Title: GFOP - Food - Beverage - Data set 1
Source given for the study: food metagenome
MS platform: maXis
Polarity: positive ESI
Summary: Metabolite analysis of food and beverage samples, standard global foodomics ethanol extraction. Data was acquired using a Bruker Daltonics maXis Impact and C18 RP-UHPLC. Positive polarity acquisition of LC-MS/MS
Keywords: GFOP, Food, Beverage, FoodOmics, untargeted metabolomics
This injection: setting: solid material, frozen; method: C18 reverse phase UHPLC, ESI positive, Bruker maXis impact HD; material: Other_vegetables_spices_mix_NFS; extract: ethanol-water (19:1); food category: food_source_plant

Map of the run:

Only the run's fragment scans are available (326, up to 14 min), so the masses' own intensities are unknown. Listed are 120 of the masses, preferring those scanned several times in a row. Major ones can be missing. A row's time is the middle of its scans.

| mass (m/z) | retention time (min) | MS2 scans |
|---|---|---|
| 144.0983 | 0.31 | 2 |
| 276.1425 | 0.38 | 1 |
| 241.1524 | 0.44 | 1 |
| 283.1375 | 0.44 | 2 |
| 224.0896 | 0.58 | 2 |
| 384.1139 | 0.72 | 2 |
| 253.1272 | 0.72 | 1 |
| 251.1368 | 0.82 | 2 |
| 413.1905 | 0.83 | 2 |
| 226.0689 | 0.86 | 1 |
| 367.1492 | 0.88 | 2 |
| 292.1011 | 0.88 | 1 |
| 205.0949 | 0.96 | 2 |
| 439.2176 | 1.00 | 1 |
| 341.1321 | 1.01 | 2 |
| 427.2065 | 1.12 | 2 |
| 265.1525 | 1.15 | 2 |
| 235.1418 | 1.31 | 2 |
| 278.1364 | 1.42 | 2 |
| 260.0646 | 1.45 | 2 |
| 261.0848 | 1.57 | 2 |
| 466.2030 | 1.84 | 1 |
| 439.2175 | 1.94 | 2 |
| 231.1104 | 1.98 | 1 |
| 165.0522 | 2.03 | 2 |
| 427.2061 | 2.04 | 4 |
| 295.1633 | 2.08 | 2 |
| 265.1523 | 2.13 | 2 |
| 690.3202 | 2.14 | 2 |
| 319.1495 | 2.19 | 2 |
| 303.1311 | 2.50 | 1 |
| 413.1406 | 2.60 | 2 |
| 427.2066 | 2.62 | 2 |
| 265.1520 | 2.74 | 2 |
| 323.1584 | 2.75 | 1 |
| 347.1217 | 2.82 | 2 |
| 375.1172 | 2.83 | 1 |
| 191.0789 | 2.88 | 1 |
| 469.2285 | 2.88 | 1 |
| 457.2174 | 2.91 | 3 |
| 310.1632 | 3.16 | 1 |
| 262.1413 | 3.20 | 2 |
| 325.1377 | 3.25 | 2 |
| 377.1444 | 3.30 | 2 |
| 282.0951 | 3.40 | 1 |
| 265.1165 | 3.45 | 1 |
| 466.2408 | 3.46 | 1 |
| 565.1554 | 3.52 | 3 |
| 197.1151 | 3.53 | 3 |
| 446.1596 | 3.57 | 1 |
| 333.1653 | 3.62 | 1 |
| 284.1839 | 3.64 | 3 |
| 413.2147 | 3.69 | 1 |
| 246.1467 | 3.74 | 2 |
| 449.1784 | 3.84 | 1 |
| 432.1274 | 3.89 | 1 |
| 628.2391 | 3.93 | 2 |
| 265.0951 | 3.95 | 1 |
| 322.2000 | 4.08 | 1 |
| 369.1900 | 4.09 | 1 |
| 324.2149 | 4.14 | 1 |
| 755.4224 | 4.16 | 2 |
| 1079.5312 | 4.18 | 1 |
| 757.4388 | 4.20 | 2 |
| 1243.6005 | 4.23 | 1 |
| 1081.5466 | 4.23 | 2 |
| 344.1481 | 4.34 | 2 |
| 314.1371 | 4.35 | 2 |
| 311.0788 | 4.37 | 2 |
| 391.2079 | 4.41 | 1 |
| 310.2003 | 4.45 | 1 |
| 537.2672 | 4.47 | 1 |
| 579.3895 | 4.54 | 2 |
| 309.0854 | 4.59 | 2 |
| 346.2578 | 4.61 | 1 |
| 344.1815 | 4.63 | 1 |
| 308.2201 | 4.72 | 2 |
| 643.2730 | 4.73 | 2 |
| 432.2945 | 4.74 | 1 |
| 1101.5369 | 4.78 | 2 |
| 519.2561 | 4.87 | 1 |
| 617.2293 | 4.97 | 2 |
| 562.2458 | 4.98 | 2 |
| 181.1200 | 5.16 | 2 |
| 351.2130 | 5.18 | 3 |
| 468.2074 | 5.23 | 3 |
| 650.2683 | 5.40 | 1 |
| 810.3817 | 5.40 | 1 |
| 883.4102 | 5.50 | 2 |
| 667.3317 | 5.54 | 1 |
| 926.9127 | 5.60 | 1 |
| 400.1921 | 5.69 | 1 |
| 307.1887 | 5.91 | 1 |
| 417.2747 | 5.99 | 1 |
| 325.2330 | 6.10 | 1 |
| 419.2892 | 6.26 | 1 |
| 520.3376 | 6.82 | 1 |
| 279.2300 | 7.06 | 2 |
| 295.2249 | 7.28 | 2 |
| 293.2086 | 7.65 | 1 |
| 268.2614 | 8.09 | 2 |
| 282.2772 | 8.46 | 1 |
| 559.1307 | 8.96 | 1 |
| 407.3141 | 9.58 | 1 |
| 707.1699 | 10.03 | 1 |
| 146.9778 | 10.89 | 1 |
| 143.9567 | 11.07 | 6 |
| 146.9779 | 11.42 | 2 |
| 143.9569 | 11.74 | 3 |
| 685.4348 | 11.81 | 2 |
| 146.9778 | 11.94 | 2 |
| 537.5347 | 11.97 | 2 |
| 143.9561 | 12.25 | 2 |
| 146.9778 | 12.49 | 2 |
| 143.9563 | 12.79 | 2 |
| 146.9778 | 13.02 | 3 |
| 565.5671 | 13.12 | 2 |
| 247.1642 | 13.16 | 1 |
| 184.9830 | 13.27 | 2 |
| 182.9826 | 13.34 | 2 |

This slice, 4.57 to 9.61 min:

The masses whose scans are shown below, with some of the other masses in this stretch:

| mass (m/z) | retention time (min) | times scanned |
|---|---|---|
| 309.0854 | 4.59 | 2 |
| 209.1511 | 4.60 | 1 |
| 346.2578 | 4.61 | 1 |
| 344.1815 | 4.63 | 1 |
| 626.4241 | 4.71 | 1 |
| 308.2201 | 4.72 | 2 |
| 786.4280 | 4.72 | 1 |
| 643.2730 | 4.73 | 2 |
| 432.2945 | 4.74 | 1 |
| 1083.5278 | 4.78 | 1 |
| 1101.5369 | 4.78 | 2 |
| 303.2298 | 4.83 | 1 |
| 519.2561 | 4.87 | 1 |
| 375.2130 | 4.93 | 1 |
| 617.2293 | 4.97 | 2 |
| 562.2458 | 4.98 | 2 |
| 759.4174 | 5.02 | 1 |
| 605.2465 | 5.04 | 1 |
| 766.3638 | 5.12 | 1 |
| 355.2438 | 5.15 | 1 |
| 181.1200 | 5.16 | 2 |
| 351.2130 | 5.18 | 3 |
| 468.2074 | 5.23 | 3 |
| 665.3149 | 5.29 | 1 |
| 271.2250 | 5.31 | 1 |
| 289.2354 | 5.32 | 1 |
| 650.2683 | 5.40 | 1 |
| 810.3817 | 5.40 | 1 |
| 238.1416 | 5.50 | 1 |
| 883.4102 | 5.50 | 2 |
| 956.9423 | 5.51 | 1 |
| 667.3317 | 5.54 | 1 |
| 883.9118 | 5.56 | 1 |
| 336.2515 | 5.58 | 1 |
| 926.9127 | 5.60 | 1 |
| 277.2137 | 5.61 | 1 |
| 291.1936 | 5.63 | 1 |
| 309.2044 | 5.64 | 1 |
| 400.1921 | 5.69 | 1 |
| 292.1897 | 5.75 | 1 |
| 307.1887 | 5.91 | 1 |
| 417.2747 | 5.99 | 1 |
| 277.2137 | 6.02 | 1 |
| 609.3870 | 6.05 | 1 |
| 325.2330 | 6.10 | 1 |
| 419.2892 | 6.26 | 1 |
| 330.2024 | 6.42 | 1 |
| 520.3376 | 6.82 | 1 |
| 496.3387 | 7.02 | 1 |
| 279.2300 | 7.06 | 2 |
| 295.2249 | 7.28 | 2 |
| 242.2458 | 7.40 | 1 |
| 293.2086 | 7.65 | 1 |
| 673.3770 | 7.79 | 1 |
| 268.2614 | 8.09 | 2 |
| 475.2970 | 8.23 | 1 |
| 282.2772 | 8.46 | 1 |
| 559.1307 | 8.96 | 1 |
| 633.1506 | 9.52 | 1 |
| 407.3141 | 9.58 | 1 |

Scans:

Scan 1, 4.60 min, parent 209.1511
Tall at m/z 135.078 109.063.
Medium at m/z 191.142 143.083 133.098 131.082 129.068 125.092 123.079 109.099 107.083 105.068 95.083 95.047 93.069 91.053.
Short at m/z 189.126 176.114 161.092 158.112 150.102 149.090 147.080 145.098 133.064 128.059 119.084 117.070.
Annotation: Likely formula C13H20O2 ([M+H]+, ion C13H21O2+).
Peak formulas, by exact mass: 191.142 = C13H19O+ (H2O lost); 147.080 = C10H11O+; 143.083 = C11H11+; 135.078 = C9H11O+ (C4H10O lost); 129.068 = C10H9+; 123.079 = C8H11O+ (C5H10O lost); 119.084 = C9H11+ (C4H10O2 lost); 109.063 = C7H9O+; 107.083 = C8H11+; 105.068 = C8H9+; 95.083 = C7H11+; 95.047 = C6H7O+; 93.069 = C7H9+; 91.053 = C7H7+

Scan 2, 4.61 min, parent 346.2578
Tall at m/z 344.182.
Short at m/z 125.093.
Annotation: Best ion formula, uncertain: C18H36NO5+. This scan alone may not settle the call. Some main peaks are unassigned, so the spectrum may be mixed.

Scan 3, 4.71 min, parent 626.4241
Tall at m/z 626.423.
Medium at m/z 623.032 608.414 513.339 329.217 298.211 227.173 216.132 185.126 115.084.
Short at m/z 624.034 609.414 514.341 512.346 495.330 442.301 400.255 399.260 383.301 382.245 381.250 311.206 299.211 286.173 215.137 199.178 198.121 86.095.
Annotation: Likely formula C30H55N7O7 ([M+H]+, ion C30H56N7O7+). Likely class: Carboxylic acids and derivatives.
Peak formulas, by exact mass: 626.423 = precursor; 512.346 = C24H46N7O5+; 442.301 = C21H40N5O5+; 400.255 = C18H34N5O5+; 399.260 = C19H35N4O5+; 382.245 = C18H32N5O4+; 381.250 = C19H33N4O4+; 299.211 = C19H27N2O+; 298.211 = C15H28N3O3+; 227.173 = C12H23N2O2+; 216.132 = C9H18N3O3+; 215.137 = C10H19N2O3+; 199.178 = C11H23N2O+; 198.121 = C9H16N3O2+; 185.126 = C9H17N2O2+; 86.095 = C5H12N+

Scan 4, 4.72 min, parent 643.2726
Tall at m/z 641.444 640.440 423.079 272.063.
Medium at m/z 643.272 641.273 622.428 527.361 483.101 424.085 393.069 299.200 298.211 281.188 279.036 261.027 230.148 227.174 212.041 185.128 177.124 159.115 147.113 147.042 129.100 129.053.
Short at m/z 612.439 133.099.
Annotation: Best ion formula, uncertain: C32H44NaO12+. Another ion of the same compound would help confirm this.

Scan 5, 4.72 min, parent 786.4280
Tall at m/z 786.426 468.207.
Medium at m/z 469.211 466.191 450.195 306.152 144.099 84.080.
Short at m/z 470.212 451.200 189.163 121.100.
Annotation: Fragments with one fitting formula: 121.100 C9H13+, 84.080 C5H10N+. No formula scored well. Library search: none.

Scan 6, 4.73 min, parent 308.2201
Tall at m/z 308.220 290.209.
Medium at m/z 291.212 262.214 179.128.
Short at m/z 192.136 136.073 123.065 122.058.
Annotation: Likely formula C18H29NO3 ([M+H]+, ion C18H30NO3+). Likely class: Pyridines and derivatives.
Peak formulas, by exact mass: 308.220 = precursor; 290.209 = C18H28NO2+ (H2O lost); 262.214 = C17H28NO+ (CH2O2 lost); 192.136 = C12H18NO+; 136.073 = C8H10NO+; 122.058 = C7H8NO+

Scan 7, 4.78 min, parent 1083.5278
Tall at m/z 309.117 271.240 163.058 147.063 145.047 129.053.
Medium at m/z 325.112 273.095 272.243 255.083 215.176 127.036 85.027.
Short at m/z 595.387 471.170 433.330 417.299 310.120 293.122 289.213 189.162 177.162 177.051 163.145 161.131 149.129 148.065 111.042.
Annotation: Ion formula C50H83O25+; adduct and structure open. Likely class: Prenol lipids.
Peak formulas, by exact mass: 433.330 = C27H45O4+; 417.299 = C26H41O4+; 325.112 = C12H21O10+; 309.117 = C12H21O9+; 293.122 = C12H21O8+; 289.213 = C19H29O2+; 273.095 = C12H17O7+; 271.240 = C20H31+; 255.083 = C12H15O6+; 215.176 = C16H23+; 189.162 = C14H21+; 177.162 = C13H21+; 177.051 = C10H9O3+; 163.145 = C12H19+; 163.058 = C6H11O5+; 161.131 = C12H17+; 147.063 = C6H11O4+; 145.047 = C6H9O4+; 129.053 = C6H9O3+; 111.042 = C6H7O2+; 85.027 = C4H5O2+

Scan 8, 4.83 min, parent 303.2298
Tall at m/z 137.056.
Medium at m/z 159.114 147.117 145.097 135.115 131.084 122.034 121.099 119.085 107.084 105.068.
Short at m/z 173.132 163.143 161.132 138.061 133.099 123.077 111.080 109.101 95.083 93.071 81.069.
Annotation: Ion formula C20H31O2+; adduct and structure open.

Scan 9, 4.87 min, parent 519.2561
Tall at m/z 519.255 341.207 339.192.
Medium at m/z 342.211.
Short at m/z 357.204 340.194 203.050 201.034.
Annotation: Likely formula C26H40O9 ([M+Na]+, ion C26H40NaO9+).
Peak formulas, by exact mass: 519.255 = precursor; 357.204 = C22H29O4+; 339.192 = C20H28NaO3+; 203.050 = C6H12NaO6+; 201.034 = C6H10NaO6+

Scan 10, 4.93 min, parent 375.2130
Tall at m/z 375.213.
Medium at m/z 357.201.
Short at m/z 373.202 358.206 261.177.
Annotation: Best ion formula, uncertain: C20H32NaO5+.
Candidates for C20H32O5 [M+Na]+, with the chance of each: Prostaglandin E2, CCCCCC(O)C=CC1C(O)CC(=O)C1CC=CCCCC(=O)O, p=0.38; PGI2, CCCCCC(O)C=CC1C(O)CC2OC(=CCCCC(=O)O)CC21, p=0.09; PGD2 (LMFA03010004), CCCCCC(O)C=CC1C(=O)CC(O)C1CC=CCCCC(=O)O, p=0.06; not listed, p=0.47
Peak formulas, by exact mass: 375.213 = precursor; 357.201 = C20H30NaO4+ (H2O lost)

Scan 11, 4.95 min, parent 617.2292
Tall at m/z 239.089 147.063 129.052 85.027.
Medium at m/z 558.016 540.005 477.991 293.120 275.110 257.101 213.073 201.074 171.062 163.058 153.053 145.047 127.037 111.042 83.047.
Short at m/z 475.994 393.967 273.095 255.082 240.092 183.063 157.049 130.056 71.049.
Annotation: Ion formula C24H41O18+; adduct and structure open.
Peak formulas, by exact mass: 293.120 = C12H21O8+; 275.110 = C12H19O7+; 273.095 = C12H17O7+; 257.101 = C12H17O6+; 255.082 = C12H15O6+; 239.089 = C12H15O5+; 213.073 = C10H13O5+; 201.074 = C9H13O5+; 183.063 = C9H11O4+; 171.062 = C8H11O4+; 163.058 = C6H11O5+; 157.049 = C7H9O4+; 153.053 = C8H9O3+; 147.063 = C6H11O4+; 145.047 = C6H9O4+; 129.052 = C6H9O3+; 127.037 = C6H7O3+; 111.042 = C6H7O2+; 85.027 = C4H5O2+; 83.047 = C5H7O+; 71.049 = C4H7O+

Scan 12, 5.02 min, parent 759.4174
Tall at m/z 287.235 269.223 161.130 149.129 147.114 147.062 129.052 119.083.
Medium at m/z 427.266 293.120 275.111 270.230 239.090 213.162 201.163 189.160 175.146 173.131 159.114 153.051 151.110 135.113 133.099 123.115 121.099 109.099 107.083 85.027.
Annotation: Likely formula C38H62O15 ([M+H]+, ion C38H63O15+). Likely class: Prenol lipids.
Peak formulas, by exact mass: 427.266 = C23H39O7+; 293.120 = C12H21O8+; 287.235 = C20H31O+; 275.111 = C12H19O7+; 269.223 = C20H29+; 239.090 = C12H15O5+; 213.162 = C16H21+; 201.163 = C15H21+; 175.146 = C13H19+; 173.131 = C13H17+; 161.130 = C12H17+; 159.114 = C12H15+; 151.110 = C10H15O+; 147.114 = C11H15+; 147.062 = C6H11O4+; 133.099 = C10H13+; 129.052 = C6H9O3+; 123.115 = C9H15+; 121.099 = C9H13+; 119.083 = C9H11+; 109.099 = C8H13+; 107.083 = C8H11+; 85.027 = C4H5O2+

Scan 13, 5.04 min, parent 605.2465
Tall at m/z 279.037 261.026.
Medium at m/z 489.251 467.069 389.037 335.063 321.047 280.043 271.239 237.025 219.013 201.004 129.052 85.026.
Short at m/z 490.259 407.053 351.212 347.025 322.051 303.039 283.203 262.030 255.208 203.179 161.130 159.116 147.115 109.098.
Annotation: Best ion formula, uncertain: C28H42N2NaO9S+. Another ion of the same compound would help confirm this.
Peak formulas, by exact mass: 389.037 = C15H14N2NaO7S+; 335.063 = C13H16N2NaO5S+; 203.179 = C15H23+; 159.116 = C12H15+; 147.115 = C11H15+

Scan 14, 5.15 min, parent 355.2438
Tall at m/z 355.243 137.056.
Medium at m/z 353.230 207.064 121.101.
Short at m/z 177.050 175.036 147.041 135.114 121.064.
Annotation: Best ion formula, uncertain: C20H35O5+. This scan alone may not settle the call.

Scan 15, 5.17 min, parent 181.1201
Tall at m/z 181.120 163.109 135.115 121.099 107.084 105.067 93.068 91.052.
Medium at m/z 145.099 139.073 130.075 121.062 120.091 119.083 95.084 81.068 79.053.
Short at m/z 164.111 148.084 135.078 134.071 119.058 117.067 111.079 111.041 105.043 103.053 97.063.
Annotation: Ion formula C11H17O2+; adduct and structure open. Likely class: Benzofurans. This scan alone may not settle the call.
Peak formulas, by exact mass: 181.120 = precursor; 163.109 = C11H15O+ (H2O lost); 145.099 = C11H13+ (2 H2O lost); 139.073 = C8H11O2+ (C3H6 lost); 135.115 = C10H15+ (CH2O2 lost); 135.078 = C9H11O+ (C2H6O lost); 121.099 = C9H13+ (C2H4O2 lost); 121.062 = C8H9O+ (C3H8O lost); 119.083 = C9H11+ (C2H6O2 lost); 111.079 = C7H11O+ (C4H6O lost); 107.084 = C8H11+ (C3H6O2 lost); 105.067 = C8H9+ (C3H8O2 lost); 103.053 = C8H7+; 97.063 = C6H9O+ (C5H8O lost); 95.084 = C7H11+ (C4H6O2 lost); 93.068 = C7H9+ (C4H8O2 lost); 91.052 = C7H7+ (C4H10O2 lost); 81.068 = C6H9+; 79.053 = C6H7+

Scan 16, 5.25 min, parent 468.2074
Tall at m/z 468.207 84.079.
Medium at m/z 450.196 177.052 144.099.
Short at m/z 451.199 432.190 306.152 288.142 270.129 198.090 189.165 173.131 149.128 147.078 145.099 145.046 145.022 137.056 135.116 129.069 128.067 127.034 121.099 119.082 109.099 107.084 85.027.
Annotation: Best ion formula, uncertain: C19H34NO12+.
Peak formulas, by exact mass: 468.207 = precursor; 450.196 = C19H32NO11+ (H2O lost); 306.152 = C13H24NO7+; 288.142 = C13H22NO6+; 198.090 = C13H12NO+; 177.052 = C10H9O3+; 173.131 = C13H17+; 147.078 = C10H11O+; 145.099 = C11H13+; 144.099 = C7H14NO2+; 135.116 = C10H15+; 129.069 = C10H9+; 121.099 = C9H13+; 109.099 = C8H13+; 107.084 = C8H11+; 85.027 = C4H5O2+; 84.079 = C5H10N+

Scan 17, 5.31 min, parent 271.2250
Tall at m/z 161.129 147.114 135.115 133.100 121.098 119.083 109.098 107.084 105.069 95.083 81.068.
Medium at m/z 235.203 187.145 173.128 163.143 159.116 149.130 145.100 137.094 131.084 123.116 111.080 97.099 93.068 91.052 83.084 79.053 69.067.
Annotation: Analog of 11-deoxy Prostaglandin F1-beta (CCCCCC(O)C=CC1CCC(O)C1CCCCCCC(=O)O); mass difference -70.0419, -C4H6O. Likely C16H30O3, observed as [M+H]+. The scaffold is a hypothesis.
Peak formulas, by exact mass: 235.203 = C16H27O+ (2 H2O lost); 149.130 = C11H17+; 147.114 = C11H15+; 135.115 = C10H15+; 133.100 = C10H13+; 131.084 = C10H11+; 123.116 = C9H15+; 119.083 = C9H11+; 107.084 = C8H11+; 105.069 = C8H9+; 97.099 = C7H13+; 95.083 = C7H11+; 93.068 = C7H9+; 91.052 = C7H7+; 83.084 = C6H11+; 81.068 = C6H9+; 79.053 = C6H7+

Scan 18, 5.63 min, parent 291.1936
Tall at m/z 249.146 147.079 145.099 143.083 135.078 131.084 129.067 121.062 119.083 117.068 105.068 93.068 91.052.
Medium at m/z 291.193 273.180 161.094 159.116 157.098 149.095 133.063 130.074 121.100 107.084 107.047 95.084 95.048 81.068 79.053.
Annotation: Level 3: related to the [M+H]+ ion of 9-hydroxy-1,4a-dimethyl-7-propan-2-yl-2,3,4,9,10,10a-hexahydrophenanthrene-1-carboxylic acid, CC(C)c1ccc2c(c1)C(O)CC1C(C)(C(=O)O)CCCC21C, with -C2H2 (-26.0157 Da). Likely C18H26O3, observed as [M+H]+. The formula is firmer than the structure.
Peak formulas, by exact mass: 291.193 = precursor; 161.094 = C11H13O+; 159.116 = C12H15+; 149.095 = C10H13O+; 147.079 = C10H11O+; 145.099 = C11H13+; 143.083 = C11H11+; 135.078 = C9H11O+; 133.063 = C9H9O+; 131.084 = C10H11+; 121.100 = C9H13+; 121.062 = C8H9O+; 119.083 = C9H11+; 117.068 = C9H9+; 107.084 = C8H11+; 107.047 = C7H7O+; 105.068 = C8H9+; 95.084 = C7H11+; 95.048 = C6H7O+; 93.068 = C7H9+; 91.052 = C7H7+; 81.068 = C6H9+; 79.053 = C6H7+

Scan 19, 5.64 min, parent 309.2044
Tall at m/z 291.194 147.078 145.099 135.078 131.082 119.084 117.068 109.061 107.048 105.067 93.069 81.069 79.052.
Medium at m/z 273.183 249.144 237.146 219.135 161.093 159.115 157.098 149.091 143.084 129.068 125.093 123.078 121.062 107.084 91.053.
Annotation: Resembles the [M+H-H2O]+ spectrum of FA 18:4+1O (CCC=CCC1C(=O)C=CC1CCCCCCCC(=O)O, m/z 275.2006); the precursor differs by +H2O2. That gives C18H29O4+. Treat the relationship as a lead only.
Peak formulas, by exact mass: 291.194 = C18H27O3+ (H2O lost); 273.183 = C18H25O2+ (2 H2O lost); 219.135 = C14H19O2+ (C4H10O2 lost); 161.093 = C11H13O+; 159.115 = C12H15+; 147.078 = C10H11O+; 145.099 = C11H13+; 143.084 = C11H11+; 135.078 = C9H11O+; 129.068 = C10H9+; 123.078 = C8H11O+; 119.084 = C9H11+; 117.068 = C9H9+; 107.084 = C8H11+; 107.048 = C7H7O+; 93.069 = C7H9+; 91.053 = C7H7+; 81.069 = C6H9+; 79.052 = C6H7+

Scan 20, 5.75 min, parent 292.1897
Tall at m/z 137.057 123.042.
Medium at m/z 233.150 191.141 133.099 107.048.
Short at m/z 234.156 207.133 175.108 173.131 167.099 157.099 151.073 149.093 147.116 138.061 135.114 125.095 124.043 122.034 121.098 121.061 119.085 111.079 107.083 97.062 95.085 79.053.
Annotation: Ion formula C17H26NO3+; adduct and structure open.
Peak formulas, by exact mass: 233.150 = C15H21O2+ (C2H5NO lost); 191.141 = C13H19O+; 173.131 = C13H17+; 157.099 = C12H13+; 151.073 = C9H11O2+; 149.093 = C10H13O+; 147.116 = C11H15+; 135.114 = C10H15+; 133.099 = C10H13+; 125.095 = C8H13O+; 123.042 = C7H7O2+; 119.085 = C9H11+; 111.079 = C7H11O+; 107.083 = C8H11+; 107.048 = C7H7O+; 95.085 = C7H11+; 79.053 = C6H7+

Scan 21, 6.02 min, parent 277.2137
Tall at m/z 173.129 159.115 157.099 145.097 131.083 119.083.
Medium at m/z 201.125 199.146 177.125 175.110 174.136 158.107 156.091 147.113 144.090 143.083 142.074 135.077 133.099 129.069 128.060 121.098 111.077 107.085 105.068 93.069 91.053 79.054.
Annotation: Ion formula C18H29O2+; adduct and structure open.
Candidates for C18H28O2 [M+H]+, with the chance of each: 19 norandrosterone, CC12CCC3C4CCC(O)CC4CCC3C1CCC2=O, p=0.06; COCC1(C)CCCC2(C)C3=C(CCC(=O)C3)CCC12, p=0.04; not listed, p=0.90
Peak formulas, by exact mass: 199.146 = C15H19+; 177.125 = C12H17O+; 175.110 = C12H15O+; 173.129 = C13H17+; 159.115 = C12H15+; 143.083 = C11H11+; 133.099 = C10H13+; 131.083 = C10H11+; 129.069 = C10H9+; 107.085 = C8H11+; 105.068 = C8H9+; 93.069 = C7H9+; 91.053 = C7H7+; 79.054 = C6H7+

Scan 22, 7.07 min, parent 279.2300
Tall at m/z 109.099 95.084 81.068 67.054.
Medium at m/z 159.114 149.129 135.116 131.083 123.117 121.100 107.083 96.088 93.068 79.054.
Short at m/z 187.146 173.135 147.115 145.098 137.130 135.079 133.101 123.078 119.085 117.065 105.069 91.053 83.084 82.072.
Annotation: Ion formula C18H31O2+; adduct and structure open. Likely class: Fatty Acyls.
Peak formulas, by exact mass: 147.115 = C11H15+; 135.116 = C10H15+; 135.079 = C9H11O+; 133.101 = C10H13+; 131.083 = C10H11+; 123.117 = C9H15+; 123.078 = C8H11O+; 121.100 = C9H13+; 119.085 = C9H11+; 109.099 = C8H13+; 107.083 = C8H11+; 105.069 = C8H9+; 95.084 = C7H11+; 93.068 = C7H9+; 91.053 = C7H7+; 83.084 = C6H11+; 81.068 = C6H9+; 79.054 = C6H7+; 67.054 = C5H7+

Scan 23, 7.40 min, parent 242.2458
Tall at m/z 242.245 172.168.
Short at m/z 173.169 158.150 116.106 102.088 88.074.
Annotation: Likely formula C15H31NO ([M+H]+, ion C15H32NO+). Likely class: Fatty Acyls.
Candidates for C15H31NO [M+H]+, with the chance of each: N-pentyldecanamide, CCCCCCCCCC(=O)NCCCCC, p=0.12; N-(3-methylbutyl)decanamide, CCCCCCCCCC(=O)NCCC(C)C, p=0.08; CCCCCCCCCC(=O)NCC(C)CC (in silico), p=0.06; 8-methyl-N-pentylnonanamide, CCCCCNC(=O)CCCCCCC(C)C, p=0.04; not listed, p=0.70
Peak formulas, by exact mass: 242.245 = precursor; 172.168 = C10H22NO+ (C5H10 lost); 116.106 = C6H14NO+; 88.074 = C4H10NO+

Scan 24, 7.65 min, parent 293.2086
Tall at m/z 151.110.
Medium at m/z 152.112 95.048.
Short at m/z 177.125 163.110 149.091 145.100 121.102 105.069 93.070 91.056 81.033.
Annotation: Ion formula C18H29O3+; adduct and structure open.
Candidates for C18H28O3 [M+H]+, with the chance of each: CCCCCc1ccc(C=CCCCCCCC(=O)O)o1 (in silico), p=0.12; not listed, p=0.88
Peak formulas, by exact mass: 177.125 = C12H17O+; 163.110 = C11H15O+; 151.110 = C10H15O+; 145.100 = C11H13+; 105.069 = C8H9+; 95.048 = C6H7O+; 93.070 = C7H9+; 81.033 = C5H5O+

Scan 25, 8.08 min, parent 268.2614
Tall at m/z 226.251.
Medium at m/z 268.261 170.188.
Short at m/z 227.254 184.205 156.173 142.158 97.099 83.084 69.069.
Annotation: Ion formula C17H34NO+; adduct and structure open.
Candidates for C17H33NO [M+H]+, with the chance of each: CCCCC=CCCCCCCCCCNC(C)=O (in silico), p=0.10; not listed, p=0.90
Peak formulas, by exact mass: 268.261 = precursor; 226.251 = C15H32N+ (C2H2O lost); 184.205 = C12H26N+ (C5H8O lost); 170.188 = C11H24N+ (C6H10O lost); 156.173 = C10H22N+; 142.158 = C9H20N+; 97.099 = C7H13+; 83.084 = C6H11+; 69.069 = C5H9+

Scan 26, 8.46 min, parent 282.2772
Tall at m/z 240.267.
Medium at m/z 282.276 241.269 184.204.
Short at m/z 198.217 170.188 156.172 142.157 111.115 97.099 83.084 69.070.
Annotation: Ion formula C18H36NO+; adduct and structure open.
Candidates for C18H35NO [M+H]+, with the chance of each: CCCCCCC=CCCCCCCCCNC(C)=O (in silico), p=0.16; not listed, p=0.84
Peak formulas, by exact mass: 282.276 = precursor; 240.267 = C16H34N+ (C2H2O lost); 184.204 = C12H26N+ (C6H10O lost); 170.188 = C11H24N+; 156.172 = C10H22N+; 142.157 = C9H20N+; 111.115 = C8H15+; 97.099 = C7H13+; 83.084 = C6H11+; 69.070 = C5H9+

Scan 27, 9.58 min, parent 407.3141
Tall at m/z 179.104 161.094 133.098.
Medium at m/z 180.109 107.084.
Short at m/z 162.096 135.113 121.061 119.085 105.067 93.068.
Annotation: Likely formula C25H42O4 ([M+H]+, ion C25H43O4+).
Candidates for C25H42O4 [M+H]+, with the chance of each: CCCCCCCCCCCCCC(=O)OC1CC(C)(C)C2=CC(=O)OC2(C)C1 (in silico), p=0.21; not listed, p=0.79
Peak formulas, by exact mass: 179.104 = C11H15O2+; 161.094 = C11H13O+; 119.085 = C9H11+; 107.084 = C8H11+; 93.068 = C7H9+

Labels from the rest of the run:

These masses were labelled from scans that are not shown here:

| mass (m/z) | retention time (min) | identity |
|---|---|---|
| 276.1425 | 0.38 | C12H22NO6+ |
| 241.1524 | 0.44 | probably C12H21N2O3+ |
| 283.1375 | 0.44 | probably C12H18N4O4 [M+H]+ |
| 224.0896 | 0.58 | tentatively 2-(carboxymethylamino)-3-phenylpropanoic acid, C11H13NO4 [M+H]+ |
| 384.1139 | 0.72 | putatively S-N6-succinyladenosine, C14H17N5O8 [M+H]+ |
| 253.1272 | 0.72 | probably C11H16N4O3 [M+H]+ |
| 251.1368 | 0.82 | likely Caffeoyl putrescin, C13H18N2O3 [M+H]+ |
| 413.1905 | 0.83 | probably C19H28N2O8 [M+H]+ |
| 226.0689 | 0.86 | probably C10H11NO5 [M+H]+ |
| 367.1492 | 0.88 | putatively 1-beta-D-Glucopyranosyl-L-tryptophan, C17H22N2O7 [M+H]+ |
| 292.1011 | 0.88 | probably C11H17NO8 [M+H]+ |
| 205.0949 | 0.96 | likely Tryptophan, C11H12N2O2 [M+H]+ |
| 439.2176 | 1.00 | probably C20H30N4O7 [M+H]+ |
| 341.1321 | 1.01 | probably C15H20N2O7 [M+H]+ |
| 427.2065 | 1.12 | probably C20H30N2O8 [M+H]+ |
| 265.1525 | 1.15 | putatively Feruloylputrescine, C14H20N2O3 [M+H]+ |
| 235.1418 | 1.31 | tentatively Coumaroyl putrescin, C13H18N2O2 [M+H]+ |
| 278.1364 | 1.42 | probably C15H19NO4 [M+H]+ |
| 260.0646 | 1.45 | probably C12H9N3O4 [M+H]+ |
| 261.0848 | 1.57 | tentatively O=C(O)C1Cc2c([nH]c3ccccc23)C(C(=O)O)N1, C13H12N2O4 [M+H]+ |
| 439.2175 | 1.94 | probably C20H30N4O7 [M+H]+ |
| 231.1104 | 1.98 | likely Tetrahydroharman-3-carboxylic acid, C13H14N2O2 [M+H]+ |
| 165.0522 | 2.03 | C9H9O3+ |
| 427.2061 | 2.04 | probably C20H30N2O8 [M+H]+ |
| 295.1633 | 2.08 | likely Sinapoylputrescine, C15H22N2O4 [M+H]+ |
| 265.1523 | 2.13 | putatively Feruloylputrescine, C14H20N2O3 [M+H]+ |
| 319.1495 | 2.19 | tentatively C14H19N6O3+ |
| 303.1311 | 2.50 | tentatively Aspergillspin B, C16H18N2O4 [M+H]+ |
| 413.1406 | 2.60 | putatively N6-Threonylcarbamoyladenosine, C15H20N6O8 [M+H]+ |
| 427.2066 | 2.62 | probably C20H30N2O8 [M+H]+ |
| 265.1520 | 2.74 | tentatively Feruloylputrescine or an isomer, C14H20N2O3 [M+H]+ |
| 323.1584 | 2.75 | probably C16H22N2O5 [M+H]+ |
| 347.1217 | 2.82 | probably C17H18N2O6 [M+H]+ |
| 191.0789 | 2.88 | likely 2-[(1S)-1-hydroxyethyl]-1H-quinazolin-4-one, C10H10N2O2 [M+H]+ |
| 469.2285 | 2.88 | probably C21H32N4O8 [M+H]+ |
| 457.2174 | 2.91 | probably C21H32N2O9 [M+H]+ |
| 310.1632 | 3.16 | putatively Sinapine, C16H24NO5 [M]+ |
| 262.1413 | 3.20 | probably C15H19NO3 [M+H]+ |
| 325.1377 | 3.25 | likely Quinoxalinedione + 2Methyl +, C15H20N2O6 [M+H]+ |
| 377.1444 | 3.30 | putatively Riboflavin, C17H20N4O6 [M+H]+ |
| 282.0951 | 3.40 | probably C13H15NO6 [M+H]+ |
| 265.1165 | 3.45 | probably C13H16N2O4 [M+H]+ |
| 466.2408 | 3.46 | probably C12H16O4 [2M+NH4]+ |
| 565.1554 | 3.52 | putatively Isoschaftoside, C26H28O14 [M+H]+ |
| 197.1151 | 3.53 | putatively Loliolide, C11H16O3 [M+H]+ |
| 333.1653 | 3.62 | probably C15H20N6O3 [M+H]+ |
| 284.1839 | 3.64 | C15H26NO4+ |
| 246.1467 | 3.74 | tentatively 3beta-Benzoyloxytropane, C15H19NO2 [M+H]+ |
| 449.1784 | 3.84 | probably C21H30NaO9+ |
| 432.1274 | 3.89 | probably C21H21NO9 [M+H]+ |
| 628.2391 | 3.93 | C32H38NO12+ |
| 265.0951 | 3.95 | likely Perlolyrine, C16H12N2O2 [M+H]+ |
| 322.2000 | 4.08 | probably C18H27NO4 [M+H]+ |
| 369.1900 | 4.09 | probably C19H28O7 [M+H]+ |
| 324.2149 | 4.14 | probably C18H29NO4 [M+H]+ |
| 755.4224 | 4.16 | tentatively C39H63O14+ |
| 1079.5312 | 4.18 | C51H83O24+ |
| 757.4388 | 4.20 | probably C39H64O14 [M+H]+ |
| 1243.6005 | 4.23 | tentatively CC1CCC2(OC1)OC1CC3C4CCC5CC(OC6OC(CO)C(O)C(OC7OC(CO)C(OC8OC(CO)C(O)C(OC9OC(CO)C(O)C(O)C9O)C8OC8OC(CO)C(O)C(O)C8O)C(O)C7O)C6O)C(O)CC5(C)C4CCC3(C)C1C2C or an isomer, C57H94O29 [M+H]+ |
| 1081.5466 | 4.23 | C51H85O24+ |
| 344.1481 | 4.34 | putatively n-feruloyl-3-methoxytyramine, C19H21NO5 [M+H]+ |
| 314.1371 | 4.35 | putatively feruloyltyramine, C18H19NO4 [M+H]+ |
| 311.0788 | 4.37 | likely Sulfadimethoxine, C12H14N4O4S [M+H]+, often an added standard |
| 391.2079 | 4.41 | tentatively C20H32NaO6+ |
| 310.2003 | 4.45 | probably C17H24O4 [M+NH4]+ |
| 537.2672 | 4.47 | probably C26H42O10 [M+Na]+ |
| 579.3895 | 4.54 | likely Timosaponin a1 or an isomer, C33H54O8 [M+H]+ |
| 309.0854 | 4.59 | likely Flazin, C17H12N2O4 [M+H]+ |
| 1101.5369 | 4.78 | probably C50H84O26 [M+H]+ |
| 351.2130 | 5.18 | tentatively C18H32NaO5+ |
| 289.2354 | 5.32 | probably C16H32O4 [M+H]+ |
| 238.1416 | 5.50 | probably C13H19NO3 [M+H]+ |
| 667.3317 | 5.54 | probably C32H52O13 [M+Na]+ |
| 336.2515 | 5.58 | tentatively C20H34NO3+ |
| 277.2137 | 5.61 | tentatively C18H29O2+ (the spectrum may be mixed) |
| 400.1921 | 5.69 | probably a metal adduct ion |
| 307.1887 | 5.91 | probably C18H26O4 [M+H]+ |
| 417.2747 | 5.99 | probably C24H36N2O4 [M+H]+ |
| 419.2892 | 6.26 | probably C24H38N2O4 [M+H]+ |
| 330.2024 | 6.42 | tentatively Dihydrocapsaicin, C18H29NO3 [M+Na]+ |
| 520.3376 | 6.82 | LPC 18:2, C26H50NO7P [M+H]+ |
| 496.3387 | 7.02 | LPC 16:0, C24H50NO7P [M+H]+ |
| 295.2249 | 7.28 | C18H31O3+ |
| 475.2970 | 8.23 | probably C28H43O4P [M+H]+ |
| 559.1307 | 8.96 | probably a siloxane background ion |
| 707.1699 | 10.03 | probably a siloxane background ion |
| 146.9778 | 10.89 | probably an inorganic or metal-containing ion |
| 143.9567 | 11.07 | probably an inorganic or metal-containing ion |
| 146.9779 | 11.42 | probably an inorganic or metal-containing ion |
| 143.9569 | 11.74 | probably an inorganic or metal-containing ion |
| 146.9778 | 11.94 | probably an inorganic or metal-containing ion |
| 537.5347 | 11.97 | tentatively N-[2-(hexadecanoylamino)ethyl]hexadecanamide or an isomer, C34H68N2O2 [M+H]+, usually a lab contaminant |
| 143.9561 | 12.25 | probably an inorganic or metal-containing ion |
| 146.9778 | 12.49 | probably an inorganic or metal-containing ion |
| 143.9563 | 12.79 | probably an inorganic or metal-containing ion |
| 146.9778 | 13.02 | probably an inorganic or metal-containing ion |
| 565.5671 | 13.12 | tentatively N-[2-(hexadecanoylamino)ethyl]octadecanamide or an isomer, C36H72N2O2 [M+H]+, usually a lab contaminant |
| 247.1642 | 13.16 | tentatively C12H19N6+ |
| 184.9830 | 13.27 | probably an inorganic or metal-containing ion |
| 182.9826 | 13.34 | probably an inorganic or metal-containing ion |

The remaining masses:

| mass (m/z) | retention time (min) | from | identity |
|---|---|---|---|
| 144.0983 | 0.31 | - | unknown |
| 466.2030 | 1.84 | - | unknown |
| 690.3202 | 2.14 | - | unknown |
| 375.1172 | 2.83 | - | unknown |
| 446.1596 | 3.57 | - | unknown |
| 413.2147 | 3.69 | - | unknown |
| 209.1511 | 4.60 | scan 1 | probably C13H20O2 [M+H]+ |
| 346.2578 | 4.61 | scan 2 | tentatively C18H36NO5+ (the spectrum may be mixed) |
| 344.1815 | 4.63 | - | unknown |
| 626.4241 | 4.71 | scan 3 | probably C30H55N7O7 [M+H]+ |
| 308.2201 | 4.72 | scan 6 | probably C18H29NO3 [M+H]+ |
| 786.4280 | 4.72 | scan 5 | unknown |
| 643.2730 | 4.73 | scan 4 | tentatively C32H44NaO12+ |
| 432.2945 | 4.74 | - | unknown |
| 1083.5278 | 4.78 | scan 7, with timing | probably [M+H-H2O]+ of the molecule that gives 1101.5369 (C50H84O26) |
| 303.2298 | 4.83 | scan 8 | probably C20H31O2+ |
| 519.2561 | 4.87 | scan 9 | probably C26H40O9 [M+Na]+ |
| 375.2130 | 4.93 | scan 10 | tentatively C20H32NaO5+ |
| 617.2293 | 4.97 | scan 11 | C24H41O18+ |
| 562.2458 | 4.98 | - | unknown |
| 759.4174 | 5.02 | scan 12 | probably C38H62O15 [M+H]+ |
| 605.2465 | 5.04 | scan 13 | tentatively C28H42N2NaO9S+ |
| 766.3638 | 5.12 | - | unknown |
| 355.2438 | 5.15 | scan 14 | tentatively C20H35O5+ |
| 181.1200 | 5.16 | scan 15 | probably C11H17O2+ |
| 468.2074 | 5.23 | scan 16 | tentatively C19H34NO12+ |
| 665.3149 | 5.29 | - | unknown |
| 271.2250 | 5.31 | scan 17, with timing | probably [M+H-H2O]+ of the molecule that gives 289.2354 (C16H32O4) |
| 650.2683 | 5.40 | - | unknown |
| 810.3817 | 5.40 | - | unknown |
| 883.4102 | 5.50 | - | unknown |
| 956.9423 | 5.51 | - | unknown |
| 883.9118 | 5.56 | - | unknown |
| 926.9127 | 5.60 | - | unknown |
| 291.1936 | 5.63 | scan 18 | probably C18H26O3 [M+H]+ |
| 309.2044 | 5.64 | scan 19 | C18H29O4+ |
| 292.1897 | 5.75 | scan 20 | C17H26NO3+ |
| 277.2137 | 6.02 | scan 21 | C18H29O2+ |
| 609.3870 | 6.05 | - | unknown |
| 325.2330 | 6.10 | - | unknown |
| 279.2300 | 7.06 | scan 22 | C18H31O2+ |
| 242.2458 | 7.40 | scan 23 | probably C15H31NO [M+H]+ |
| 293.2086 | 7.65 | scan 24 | C18H29O3+ |
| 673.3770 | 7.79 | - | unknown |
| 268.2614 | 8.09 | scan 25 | C17H34NO+ |
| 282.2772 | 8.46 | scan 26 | C18H36NO+ |
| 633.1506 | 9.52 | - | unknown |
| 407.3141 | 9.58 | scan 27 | probably C25H42O4 [M+H]+ |
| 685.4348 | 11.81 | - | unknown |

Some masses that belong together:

- At 4.78 min, 2 masses probably come from one molecule, C50H84O26: 1101.5369 [M+H]+ and 1083.5278 [M+H-H2O]+.
- At 5.32 min, 2 masses probably come from one molecule, C16H32O4: 289.2354 [M+H]+ and 271.2250 [M+H-H2O]+.